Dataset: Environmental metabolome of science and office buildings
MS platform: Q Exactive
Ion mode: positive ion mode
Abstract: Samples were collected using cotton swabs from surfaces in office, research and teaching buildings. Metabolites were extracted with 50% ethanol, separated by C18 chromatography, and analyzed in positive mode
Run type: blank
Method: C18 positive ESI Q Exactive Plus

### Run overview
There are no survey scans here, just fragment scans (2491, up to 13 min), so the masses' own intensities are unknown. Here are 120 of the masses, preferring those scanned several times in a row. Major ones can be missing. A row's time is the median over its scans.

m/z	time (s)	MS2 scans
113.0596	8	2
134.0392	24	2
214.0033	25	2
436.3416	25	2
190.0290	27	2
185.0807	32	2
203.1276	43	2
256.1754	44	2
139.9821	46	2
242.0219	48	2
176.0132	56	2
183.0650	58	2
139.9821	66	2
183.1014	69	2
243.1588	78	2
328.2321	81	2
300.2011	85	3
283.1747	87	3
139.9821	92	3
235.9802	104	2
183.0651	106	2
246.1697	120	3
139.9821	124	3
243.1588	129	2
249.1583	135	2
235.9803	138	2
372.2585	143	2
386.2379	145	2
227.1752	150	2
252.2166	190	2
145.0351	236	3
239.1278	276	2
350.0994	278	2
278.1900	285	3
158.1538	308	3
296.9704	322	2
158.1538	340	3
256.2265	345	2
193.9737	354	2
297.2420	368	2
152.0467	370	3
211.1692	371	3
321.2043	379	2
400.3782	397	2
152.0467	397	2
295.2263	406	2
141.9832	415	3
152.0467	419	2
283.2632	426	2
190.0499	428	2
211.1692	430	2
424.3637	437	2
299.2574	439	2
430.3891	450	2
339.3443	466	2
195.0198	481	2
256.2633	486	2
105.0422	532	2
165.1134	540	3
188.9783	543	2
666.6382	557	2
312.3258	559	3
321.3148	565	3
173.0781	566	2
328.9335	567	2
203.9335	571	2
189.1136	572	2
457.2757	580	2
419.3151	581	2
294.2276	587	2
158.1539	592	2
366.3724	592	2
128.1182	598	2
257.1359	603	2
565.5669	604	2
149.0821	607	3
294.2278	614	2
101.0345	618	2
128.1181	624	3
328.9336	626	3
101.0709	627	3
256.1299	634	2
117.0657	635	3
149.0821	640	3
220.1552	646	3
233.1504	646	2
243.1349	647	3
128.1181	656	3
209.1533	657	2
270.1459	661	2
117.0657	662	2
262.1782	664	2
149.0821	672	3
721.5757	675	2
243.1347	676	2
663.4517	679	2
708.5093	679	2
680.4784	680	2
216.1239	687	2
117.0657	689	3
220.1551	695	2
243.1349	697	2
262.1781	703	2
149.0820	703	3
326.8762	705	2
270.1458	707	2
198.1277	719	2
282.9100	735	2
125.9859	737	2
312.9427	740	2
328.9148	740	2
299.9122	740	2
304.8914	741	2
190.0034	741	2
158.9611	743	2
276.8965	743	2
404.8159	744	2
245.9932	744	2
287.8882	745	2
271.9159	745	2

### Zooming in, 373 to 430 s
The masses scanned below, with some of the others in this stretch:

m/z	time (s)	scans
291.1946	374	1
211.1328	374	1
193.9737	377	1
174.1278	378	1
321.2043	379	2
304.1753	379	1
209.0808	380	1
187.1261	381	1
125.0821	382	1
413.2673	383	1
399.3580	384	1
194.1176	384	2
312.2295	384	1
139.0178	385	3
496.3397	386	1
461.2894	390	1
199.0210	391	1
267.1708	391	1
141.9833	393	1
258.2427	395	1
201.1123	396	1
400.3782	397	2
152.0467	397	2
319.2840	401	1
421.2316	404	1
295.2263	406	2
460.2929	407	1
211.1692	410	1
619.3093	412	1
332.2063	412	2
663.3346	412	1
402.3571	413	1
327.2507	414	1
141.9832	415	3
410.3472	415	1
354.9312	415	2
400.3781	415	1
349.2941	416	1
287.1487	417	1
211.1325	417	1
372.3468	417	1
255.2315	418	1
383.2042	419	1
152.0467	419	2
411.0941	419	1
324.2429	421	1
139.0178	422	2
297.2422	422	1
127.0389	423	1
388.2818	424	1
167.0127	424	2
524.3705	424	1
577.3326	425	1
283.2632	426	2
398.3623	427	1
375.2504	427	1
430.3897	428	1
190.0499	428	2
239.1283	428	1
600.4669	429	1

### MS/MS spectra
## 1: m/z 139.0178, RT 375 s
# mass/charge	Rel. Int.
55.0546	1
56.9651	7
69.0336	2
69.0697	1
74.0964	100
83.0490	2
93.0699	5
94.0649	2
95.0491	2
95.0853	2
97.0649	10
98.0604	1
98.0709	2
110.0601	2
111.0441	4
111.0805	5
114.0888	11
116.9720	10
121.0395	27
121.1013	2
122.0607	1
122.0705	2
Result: Unassigned.

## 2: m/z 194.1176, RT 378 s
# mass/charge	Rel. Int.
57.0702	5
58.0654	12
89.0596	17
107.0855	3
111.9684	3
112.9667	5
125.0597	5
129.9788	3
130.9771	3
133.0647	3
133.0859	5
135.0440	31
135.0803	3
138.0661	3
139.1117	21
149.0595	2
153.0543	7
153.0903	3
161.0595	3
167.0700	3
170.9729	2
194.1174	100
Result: C11H16NO2+; most likely C11H15NO2 as [M+H]+. No structure assigned. (p = 0.83).
Structure candidates for C11H15NO2 [M+H]+, most likely first: CC(N)CCc1ccc2cc1OCO2, p=6%; 1,3-Benzodioxolylbutanamine, CCC(N)Cc1ccc2c(c1)OCO2, p=5%; CNC(C)Cc1cccc(C(=O)O)c1 (in silico), p=3%; none of these, p=86%
Fragment ions: m/z 194.1174 precursor; m/z 153.0903 C9H13O2+; m/z 149.0595 C9H9O2+; m/z 139.1117 C9H15O+; m/z 135.0803 C9H11O+; m/z 135.0440 C8H7O2+; m/z 133.0647 C9H9O+; m/z 125.0597 C7H9O2+; m/z 107.0855 C8H11+; m/z 58.0654 C3H8N+; m/z 57.0702 C4H9+

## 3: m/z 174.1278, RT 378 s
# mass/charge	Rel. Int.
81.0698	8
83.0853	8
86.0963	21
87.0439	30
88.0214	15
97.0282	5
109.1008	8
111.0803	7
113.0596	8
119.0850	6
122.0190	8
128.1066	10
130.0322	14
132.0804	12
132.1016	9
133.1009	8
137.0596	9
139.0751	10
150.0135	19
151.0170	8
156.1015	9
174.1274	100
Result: Tentative composition C12H16N+. This ion alone may not settle the call.

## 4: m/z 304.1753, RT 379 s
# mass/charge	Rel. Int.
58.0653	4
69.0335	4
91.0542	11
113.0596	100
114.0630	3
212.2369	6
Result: Tentatively C=C(C)C(=O)OCCOCCOCCOC(=O)C(=C)C or a related isomer (C14H22O6, [M+NH4]+). (p = 0.52).
Structure candidates for C14H22O6 [M+NH4]+, most likely first: C=C(C)C(=O)OCCOCCOCCOC(=O)C(=C)C, p=47%; none of these, p=53%
Fragment ions: m/z 113.0596 C6H9O2+; m/z 91.0542 C7H7+

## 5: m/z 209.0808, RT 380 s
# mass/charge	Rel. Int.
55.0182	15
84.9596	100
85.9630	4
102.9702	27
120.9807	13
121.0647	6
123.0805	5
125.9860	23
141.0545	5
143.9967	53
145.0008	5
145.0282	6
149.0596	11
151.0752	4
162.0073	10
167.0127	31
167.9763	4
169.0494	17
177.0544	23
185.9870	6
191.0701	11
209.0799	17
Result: Composition C11H13O4+; not identified further. A better scan would help confirm this. Much of the strong signal is not assigned to this ion.

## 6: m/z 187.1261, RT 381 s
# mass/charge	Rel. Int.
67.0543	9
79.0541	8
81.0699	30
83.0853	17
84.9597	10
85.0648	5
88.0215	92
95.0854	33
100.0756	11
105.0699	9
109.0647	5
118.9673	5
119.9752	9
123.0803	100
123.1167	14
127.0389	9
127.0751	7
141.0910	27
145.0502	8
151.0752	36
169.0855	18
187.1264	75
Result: Tentative composition C9H19N2S+.

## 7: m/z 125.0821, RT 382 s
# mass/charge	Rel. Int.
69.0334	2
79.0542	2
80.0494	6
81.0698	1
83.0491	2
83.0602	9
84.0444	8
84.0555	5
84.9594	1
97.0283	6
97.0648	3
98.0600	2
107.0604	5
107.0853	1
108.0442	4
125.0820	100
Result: Composition C5H9N4+; not identified further.

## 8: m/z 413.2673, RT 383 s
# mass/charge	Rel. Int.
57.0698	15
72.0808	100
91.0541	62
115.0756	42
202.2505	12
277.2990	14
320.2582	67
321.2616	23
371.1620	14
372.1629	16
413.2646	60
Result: By mass alone: 115.0756 C6H11O2+, 91.0541 C7H7+, 72.0808 C4H10N+, 57.0698 C4H9+. Possible markers: 91.0541 (benzyl or tropylium).

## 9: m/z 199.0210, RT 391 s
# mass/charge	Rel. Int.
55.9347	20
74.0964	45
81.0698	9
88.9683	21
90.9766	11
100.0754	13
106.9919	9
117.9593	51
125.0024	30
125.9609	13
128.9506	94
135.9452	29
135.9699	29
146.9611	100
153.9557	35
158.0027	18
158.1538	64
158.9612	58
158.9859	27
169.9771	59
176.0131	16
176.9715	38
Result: Tentative composition C6H8NaO6+. The call may need more than this one scan. Much of the strong signal is not assigned to this ion.

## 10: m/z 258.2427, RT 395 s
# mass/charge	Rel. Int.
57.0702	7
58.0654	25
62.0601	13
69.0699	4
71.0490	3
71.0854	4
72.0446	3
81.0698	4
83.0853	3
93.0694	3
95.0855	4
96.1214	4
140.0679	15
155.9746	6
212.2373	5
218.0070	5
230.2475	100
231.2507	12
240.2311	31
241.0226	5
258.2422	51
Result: C15H32NO2+; most likely C15H31NO2 as [M+H]+. No structure assigned. (p = 0.81).
Fragment ions: m/z 258.2422 precursor; m/z 240.2311 C15H30NO+; m/z 230.2475 C14H32NO+; m/z 212.2373 C14H30N+; m/z 95.0855 C7H11+; m/z 81.0698 C6H9+; m/z 69.0699 C5H9+; m/z 62.0601 C2H8NO+; m/z 58.0654 C3H8N+; m/z 57.0702 C4H9+

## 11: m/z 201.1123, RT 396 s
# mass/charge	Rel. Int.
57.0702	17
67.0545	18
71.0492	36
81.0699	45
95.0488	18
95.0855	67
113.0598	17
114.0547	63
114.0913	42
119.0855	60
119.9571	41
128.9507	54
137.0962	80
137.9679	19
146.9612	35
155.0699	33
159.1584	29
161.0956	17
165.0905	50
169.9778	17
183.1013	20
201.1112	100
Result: C10H17O4+; most likely C10H16O4 as [M+H]+. No structure assigned. (p = 0.90).
Fragment ions: m/z 201.1112 precursor; m/z 183.1013 C10H15O3+; m/z 165.0905 C10H13O2+; m/z 155.0699 C8H11O3+; m/z 137.0962 C9H13O+; m/z 119.0855 C9H11+; m/z 113.0598 C6H9O2+; m/z 95.0855 C7H11+; m/z 95.0488 C6H7O+; m/z 81.0699 C6H9+; m/z 71.0492 C4H7O+; m/z 67.0545 C5H7+; m/z 57.0702 C4H9+

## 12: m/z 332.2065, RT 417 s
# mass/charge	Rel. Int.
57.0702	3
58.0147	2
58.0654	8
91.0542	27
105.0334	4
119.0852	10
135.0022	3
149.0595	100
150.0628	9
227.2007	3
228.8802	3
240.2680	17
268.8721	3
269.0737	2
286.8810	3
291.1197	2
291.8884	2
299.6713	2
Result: Tentative composition C16H30NO6+. The call may need more than this one scan. (p = 0.79).
Fragment ions: m/z 149.0595 C9H9O2+; m/z 119.0852 C9H11+; m/z 105.0334 C7H5O+; m/z 91.0542 C7H7+; m/z 58.0654 C3H8N+

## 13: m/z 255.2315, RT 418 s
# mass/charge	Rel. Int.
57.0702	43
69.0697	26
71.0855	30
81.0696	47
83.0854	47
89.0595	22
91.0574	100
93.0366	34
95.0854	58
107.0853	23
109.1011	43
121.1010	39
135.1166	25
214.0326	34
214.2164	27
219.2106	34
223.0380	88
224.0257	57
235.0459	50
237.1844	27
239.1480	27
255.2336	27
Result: C16H31O2+; most likely C16H30O2 as [M+H]+. No structure assigned. (p = 0.75).
Fragment ions: m/z 255.2336 precursor; m/z 219.2106 C16H27+; m/z 135.1166 C10H15+; m/z 121.1010 C9H13+; m/z 109.1011 C8H13+; m/z 107.0853 C8H11+; m/z 95.0854 C7H11+; m/z 83.0854 C6H11+; m/z 81.0696 C6H9+; m/z 71.0855 C5H11+; m/z 69.0697 C5H9+; m/z 57.0702 C4H9+

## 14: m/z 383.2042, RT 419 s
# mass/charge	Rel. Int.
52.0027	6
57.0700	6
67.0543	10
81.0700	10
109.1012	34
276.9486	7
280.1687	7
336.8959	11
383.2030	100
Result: [M+Na]+ of C18H32O7; best candidate, uncertain: Tributyl citrate, CCCCOC(=O)CC(O)(CC(=O)OCCCC)C(=O)OCCCC. This ion alone may not settle the call. (p = 0.57).
Fragment ions: m/z 383.2030 precursor; m/z 109.1012 C8H13+; m/z 81.0700 C6H9+; m/z 67.0543 C5H7+; m/z 57.0700 C4H9+

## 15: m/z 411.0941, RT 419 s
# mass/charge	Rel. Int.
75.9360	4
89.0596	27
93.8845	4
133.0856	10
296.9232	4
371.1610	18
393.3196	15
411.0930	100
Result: By mass alone: 133.0856 C6H13O3+, 89.0596 C4H9O2+. Possible markers: 133.0856 (polyethylene glycol unit), 89.0596 (polyethylene glycol unit).

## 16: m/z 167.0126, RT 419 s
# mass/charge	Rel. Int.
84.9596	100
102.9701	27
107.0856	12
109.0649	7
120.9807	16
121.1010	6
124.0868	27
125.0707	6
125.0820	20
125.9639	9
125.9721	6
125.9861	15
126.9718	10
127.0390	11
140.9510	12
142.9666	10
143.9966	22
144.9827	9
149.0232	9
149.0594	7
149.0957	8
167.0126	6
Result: Reads as calcium adduct ion (CaC5H7N2O2+). A better scan would help confirm this. (p = 0.87)

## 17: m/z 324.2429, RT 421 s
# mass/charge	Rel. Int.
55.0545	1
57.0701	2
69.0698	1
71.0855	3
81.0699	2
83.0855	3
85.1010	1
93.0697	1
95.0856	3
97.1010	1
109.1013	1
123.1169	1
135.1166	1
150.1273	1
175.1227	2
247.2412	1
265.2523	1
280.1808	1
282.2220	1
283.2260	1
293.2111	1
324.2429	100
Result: Tentative composition C21H30N3+. (p = 0.51).
Fragment ions: m/z 324.2429 precursor; m/z 282.2220 C20H28N+; m/z 280.1808 C18H22N3+; m/z 175.1227 C11H15N2+; m/z 150.1273 C10H16N+; m/z 135.1166 C10H15+; m/z 123.1169 C9H15+; m/z 109.1013 C8H13+; m/z 97.1010 C7H13+; m/z 95.0856 C7H11+; m/z 93.0697 C7H9+; m/z 85.1010 C6H13+; m/z 83.0855 C6H11+; m/z 81.0699 C6H9+; m/z 71.0855 C5H11+; m/z 69.0698 C5H9+; m/z 57.0701 C4H9+; m/z 55.0545 C4H7+

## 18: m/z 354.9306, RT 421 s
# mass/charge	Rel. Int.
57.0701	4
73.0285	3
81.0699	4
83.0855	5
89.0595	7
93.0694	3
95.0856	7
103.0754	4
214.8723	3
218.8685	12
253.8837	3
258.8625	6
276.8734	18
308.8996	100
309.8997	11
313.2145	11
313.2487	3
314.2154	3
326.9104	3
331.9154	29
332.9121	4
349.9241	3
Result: Likely inorganic or metal-containing ion. (p = 0.80)

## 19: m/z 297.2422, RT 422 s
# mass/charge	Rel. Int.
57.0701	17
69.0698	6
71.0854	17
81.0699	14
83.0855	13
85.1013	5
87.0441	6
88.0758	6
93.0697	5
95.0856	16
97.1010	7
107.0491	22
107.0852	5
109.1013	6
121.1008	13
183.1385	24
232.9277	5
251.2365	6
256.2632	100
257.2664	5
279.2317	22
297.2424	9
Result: Composition C18H33O3+; not identified further. (p = 1.00).
Fragment ions: m/z 297.2424 precursor; m/z 279.2317 C18H31O2+; m/z 251.2365 C17H31O+; m/z 183.1385 C11H19O2+; m/z 121.1008 C9H13+; m/z 109.1013 C8H13+; m/z 107.0852 C8H11+; m/z 107.0491 C7H7O+; m/z 97.1010 C7H13+; m/z 95.0856 C7H11+; m/z 93.0697 C7H9+; m/z 87.0441 C4H7O2+; m/z 85.1013 C6H13+; m/z 83.0855 C6H11+; m/z 81.0699 C6H9+; m/z 71.0854 C5H11+; m/z 69.0698 C5H9+; m/z 57.0701 C4H9+

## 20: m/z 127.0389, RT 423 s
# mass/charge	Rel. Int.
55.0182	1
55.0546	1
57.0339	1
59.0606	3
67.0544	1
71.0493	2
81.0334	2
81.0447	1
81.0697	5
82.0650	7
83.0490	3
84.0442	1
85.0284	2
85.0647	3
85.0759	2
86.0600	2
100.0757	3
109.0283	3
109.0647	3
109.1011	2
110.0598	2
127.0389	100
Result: Composition C6H7O3+; not identified further.

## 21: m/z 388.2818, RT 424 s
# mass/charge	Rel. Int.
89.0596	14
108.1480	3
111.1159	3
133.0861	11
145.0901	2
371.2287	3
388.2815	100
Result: Likely siloxane background ion. A better scan would help confirm this. (p = 0.93)

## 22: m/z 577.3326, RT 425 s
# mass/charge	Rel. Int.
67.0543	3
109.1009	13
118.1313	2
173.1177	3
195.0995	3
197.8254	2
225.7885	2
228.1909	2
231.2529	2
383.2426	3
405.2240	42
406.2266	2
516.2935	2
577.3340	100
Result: Tentative composition C30H50NaO9+.
Fragment ions: m/z 577.3340 precursor; m/z 405.2240 C21H34NaO6+; m/z 383.2426 C21H35O6+; m/z 195.0995 C9H16NaO3+; m/z 173.1177 C9H17O3+; m/z 109.1009 C8H13+; m/z 67.0543 C5H7+

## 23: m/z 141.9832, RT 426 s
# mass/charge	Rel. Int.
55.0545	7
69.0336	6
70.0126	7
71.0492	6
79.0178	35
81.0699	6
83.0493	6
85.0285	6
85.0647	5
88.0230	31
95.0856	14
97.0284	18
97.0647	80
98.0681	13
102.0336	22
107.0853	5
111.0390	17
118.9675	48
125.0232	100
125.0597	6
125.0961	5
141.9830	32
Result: Reads as chromium adduct ion (CrC2H6N2O2+). A better scan would help confirm this. (p = 0.80)

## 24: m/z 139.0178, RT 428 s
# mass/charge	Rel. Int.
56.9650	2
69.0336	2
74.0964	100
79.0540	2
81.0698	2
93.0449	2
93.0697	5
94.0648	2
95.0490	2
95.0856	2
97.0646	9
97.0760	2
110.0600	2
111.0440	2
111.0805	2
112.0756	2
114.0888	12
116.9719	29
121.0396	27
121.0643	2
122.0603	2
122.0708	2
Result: Not annotated.

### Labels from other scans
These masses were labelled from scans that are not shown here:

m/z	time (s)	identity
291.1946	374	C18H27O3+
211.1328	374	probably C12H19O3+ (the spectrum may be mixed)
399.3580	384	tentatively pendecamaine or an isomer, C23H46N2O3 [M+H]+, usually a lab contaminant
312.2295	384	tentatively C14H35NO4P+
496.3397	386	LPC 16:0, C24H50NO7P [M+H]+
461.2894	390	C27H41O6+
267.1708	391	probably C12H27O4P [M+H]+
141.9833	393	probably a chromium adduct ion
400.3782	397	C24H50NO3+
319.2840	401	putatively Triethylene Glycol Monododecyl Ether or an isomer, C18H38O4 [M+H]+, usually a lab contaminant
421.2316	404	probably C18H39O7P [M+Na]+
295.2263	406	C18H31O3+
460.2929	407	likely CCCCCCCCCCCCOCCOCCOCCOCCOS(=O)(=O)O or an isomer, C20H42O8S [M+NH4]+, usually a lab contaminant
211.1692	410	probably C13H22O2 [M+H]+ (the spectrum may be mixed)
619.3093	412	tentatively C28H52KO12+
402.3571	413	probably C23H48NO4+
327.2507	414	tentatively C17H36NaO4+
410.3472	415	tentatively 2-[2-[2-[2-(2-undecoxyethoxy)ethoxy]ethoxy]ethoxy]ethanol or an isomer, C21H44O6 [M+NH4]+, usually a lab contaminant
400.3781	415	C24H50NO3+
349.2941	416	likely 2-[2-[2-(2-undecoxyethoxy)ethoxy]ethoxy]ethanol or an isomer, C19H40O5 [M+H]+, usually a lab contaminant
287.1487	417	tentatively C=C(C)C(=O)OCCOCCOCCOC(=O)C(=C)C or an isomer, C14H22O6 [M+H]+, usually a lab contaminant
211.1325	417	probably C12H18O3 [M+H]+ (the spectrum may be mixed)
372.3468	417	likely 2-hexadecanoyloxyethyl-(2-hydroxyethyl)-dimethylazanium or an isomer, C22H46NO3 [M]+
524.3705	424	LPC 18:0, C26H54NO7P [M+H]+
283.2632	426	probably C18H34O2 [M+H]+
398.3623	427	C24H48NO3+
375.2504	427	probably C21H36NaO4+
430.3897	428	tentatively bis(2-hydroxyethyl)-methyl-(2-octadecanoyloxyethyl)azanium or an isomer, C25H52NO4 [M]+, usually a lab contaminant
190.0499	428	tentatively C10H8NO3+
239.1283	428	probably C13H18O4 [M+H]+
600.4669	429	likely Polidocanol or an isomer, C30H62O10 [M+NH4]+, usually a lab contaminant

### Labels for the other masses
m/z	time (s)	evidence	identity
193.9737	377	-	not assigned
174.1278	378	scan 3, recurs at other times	tentatively C12H16N+ (perhaps background, or a peak's tail)
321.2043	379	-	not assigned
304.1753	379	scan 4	tentatively C=C(C)C(=O)OCCOCCOCCOC(=O)C(=C)C or an isomer, C14H22O6 [M+NH4]+, usually a lab contaminant
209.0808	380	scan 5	probably C11H13O4+ (the spectrum may be mixed)
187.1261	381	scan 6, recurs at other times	tentatively C9H19N2S+ (perhaps background, or a peak's tail)
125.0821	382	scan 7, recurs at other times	probably C5H9N4+ (perhaps background, or a peak's tail)
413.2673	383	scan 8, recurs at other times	not assigned (perhaps background, or a peak's tail)
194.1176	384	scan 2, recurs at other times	probably C11H15NO2 [M+H]+ (perhaps background, or a peak's tail)
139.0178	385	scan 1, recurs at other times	not assigned (perhaps background, or a peak's tail)
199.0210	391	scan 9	tentatively C6H8NaO6+ (the spectrum may be mixed)
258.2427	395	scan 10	probably C15H31NO2 [M+H]+
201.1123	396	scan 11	probably C10H16O4 [M+H]+
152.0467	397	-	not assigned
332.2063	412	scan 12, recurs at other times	tentatively C16H30NO6+ (perhaps background, or a peak's tail)
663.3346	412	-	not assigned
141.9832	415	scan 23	probably a chromium adduct ion
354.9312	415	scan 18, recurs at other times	probably an inorganic or metal-containing ion (perhaps background, or a peak's tail)
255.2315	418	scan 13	probably C16H30O2 [M+H]+
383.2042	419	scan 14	tentatively Tributyl citrate, C18H32O7 [M+Na]+, usually a lab contaminant
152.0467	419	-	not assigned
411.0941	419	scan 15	not assigned
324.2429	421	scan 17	tentatively C21H30N3+
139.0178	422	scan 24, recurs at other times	not assigned (perhaps background, or a peak's tail)
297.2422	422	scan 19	C18H33O3+
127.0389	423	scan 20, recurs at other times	probably C6H7O3+ (perhaps background, or a peak's tail)
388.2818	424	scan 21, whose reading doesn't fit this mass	not assigned
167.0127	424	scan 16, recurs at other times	probably a calcium adduct ion (perhaps background, or a peak's tail)
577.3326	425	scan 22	tentatively C30H50NaO9+